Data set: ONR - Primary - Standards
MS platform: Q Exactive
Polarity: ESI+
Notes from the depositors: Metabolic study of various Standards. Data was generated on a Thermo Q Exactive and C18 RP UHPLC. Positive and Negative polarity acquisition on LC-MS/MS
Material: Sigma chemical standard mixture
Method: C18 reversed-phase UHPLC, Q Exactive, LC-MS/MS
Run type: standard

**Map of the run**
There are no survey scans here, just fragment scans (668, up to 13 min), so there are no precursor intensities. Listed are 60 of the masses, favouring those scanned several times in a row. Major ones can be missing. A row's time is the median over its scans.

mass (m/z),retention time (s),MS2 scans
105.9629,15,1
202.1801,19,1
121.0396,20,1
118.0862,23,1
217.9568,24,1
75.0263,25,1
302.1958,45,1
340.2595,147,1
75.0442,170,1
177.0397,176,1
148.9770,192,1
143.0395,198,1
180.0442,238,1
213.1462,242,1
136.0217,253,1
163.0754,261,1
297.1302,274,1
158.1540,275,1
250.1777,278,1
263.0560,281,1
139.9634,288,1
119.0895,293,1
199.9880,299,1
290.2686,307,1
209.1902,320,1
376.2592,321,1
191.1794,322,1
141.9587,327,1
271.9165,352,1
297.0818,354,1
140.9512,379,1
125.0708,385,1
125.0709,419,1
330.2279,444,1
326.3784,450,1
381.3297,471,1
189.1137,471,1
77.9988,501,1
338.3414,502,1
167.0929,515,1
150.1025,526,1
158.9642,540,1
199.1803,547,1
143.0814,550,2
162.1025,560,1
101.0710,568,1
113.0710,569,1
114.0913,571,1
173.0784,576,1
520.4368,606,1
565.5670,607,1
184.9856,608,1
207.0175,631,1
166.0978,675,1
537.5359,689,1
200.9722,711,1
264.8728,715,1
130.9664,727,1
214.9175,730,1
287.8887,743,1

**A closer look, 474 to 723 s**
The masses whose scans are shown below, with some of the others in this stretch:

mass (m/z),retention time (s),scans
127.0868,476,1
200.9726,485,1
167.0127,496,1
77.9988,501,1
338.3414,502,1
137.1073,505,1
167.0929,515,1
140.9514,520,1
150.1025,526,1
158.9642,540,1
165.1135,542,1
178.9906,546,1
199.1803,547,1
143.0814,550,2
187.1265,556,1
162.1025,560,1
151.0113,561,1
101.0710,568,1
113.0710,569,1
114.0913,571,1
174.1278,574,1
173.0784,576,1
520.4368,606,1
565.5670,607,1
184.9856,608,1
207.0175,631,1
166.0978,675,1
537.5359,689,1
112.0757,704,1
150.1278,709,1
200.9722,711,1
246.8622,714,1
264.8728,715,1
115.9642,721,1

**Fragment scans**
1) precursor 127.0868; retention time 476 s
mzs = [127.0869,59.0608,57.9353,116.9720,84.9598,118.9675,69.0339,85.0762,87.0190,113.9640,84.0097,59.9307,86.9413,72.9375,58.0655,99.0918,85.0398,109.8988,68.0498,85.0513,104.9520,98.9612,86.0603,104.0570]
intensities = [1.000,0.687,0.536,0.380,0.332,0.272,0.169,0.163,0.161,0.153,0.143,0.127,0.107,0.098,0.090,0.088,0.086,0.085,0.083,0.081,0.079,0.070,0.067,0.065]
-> C6H11N2O+; most likely C6H10N2O as [M+H]+. No structure assigned.

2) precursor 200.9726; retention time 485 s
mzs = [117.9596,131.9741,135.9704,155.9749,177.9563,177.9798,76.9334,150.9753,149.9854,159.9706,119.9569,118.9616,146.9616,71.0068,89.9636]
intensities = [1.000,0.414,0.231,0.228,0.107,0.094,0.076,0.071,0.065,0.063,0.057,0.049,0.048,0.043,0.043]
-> Reads as inorganic or metal-containing ion. Confidence 0.80.

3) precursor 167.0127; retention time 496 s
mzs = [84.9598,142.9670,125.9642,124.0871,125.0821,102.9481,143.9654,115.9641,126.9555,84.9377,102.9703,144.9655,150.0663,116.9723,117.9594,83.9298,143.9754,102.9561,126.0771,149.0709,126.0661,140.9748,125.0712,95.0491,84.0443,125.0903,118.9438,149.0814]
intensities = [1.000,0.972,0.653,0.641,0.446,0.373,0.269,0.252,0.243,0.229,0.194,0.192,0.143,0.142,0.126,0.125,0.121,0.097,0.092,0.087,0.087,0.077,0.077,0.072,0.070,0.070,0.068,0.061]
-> No formula scored well. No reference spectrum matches.

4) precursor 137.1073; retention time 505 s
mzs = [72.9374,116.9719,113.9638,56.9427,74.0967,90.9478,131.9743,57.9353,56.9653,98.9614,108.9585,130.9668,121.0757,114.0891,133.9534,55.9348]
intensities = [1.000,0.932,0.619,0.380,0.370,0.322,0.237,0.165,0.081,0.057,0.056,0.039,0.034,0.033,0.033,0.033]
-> The ion is C8H13N2+. This scan alone may not settle the call. Much of the strong signal is not assigned to this ion.

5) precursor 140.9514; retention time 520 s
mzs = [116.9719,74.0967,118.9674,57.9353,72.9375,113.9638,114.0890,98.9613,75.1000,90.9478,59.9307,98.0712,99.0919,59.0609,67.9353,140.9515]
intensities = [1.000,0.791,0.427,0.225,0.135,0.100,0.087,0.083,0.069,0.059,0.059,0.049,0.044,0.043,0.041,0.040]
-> Reads as inorganic or metal-containing ion. Confidence 0.80.

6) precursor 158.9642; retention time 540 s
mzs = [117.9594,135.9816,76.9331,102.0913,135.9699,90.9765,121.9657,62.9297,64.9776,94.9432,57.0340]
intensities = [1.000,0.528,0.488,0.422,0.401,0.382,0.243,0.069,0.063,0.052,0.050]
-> Reads as salt cluster ion. Confidence 0.80.

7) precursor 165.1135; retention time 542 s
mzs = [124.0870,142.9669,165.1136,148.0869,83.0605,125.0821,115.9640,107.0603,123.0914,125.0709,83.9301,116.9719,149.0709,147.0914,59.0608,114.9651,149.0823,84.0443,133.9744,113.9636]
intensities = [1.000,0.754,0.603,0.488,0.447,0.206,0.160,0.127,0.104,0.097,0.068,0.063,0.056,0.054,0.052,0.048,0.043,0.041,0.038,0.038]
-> Best ion formula, uncertain: C8H13N4+. Confidence 0.80.
Annotated peaks:
  m/z 59.0608 C2H7N2+
  m/z 83.0605 C4H7N2+
  m/z 107.0603 C6H7N2+
  m/z 123.0914 C7H11N2+
  m/z 124.0870 C6H10N3+
  m/z 125.0821 C5H9N4+
  m/z 148.0869 C8H10N3+
  m/z 149.0823 C7H9N4+
  m/z 165.1136 precursor

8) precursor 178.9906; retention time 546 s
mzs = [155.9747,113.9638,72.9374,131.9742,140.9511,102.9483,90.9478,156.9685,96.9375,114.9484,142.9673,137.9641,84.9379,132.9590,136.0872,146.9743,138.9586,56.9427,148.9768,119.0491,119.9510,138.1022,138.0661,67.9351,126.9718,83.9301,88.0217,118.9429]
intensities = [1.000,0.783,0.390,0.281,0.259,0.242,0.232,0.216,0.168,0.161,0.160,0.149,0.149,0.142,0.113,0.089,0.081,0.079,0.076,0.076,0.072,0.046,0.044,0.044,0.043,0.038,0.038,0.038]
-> Reads as inorganic or metal-containing ion. Confidence 0.80.

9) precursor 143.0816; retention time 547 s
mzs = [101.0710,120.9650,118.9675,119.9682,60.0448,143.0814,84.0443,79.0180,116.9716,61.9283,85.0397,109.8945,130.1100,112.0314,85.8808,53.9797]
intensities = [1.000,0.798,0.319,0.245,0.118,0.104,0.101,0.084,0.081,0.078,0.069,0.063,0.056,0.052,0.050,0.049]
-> Best ion formula, uncertain: C6H11N2O2+. This spectrum alone may not be enough to confirm it.

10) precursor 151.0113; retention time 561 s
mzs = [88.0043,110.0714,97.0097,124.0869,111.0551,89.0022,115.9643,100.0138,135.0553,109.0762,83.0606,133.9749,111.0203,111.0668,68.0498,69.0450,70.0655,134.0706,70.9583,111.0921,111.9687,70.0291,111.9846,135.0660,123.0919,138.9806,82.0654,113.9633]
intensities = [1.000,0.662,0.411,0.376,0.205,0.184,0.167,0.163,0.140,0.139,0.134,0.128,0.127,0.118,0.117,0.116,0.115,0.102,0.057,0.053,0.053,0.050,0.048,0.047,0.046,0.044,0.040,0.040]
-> No formula scored well. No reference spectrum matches.

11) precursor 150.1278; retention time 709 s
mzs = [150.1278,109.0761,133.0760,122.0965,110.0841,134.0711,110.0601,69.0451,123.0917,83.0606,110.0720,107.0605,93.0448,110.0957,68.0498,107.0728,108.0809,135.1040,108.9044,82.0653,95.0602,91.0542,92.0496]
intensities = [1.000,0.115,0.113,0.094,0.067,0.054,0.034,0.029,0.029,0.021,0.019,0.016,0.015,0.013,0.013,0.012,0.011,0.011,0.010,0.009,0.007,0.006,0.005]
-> The ion is C10H16N+.

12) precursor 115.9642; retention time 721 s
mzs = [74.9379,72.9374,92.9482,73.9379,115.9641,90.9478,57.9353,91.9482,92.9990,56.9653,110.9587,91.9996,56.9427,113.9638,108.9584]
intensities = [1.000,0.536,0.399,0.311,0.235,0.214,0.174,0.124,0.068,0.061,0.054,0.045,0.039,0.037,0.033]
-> Reads as inorganic or metal-containing ion. Confidence 0.80.

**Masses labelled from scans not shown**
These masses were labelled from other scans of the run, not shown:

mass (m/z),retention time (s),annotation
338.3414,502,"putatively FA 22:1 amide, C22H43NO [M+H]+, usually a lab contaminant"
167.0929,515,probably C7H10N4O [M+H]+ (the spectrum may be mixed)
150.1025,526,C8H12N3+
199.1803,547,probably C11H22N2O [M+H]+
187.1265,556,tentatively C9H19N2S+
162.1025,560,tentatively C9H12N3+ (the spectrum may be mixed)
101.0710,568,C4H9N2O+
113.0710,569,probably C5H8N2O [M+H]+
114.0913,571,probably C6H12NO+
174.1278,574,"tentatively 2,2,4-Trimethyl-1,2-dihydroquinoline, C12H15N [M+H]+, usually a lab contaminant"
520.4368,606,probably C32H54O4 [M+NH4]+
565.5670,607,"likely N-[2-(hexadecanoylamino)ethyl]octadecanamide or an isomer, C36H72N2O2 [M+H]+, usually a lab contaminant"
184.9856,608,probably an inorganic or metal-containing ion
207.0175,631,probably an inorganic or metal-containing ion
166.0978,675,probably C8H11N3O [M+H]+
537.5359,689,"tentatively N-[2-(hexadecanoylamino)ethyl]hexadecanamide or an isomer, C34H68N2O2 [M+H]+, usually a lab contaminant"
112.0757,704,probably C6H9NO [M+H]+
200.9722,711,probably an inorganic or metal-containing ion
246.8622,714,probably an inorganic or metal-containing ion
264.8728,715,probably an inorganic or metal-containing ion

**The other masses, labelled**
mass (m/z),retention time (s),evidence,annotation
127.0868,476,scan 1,probably C6H10N2O [M+H]+
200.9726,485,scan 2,probably an inorganic or metal-containing ion
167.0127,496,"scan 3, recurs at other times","not assigned (perhaps background, or a peak's tail)"
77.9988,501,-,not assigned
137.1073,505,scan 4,probably C8H13N2+ (the spectrum may be mixed)
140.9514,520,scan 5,probably an inorganic or metal-containing ion
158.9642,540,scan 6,probably a salt cluster ion
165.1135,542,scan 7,tentatively C8H13N4+
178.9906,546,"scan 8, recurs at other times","probably an inorganic or metal-containing ion (perhaps background, or a peak's tail)"
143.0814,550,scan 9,tentatively C6H11N2O2+
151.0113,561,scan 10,not assigned
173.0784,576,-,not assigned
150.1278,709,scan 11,probably C10H16N+
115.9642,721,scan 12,probably an inorganic or metal-containing ion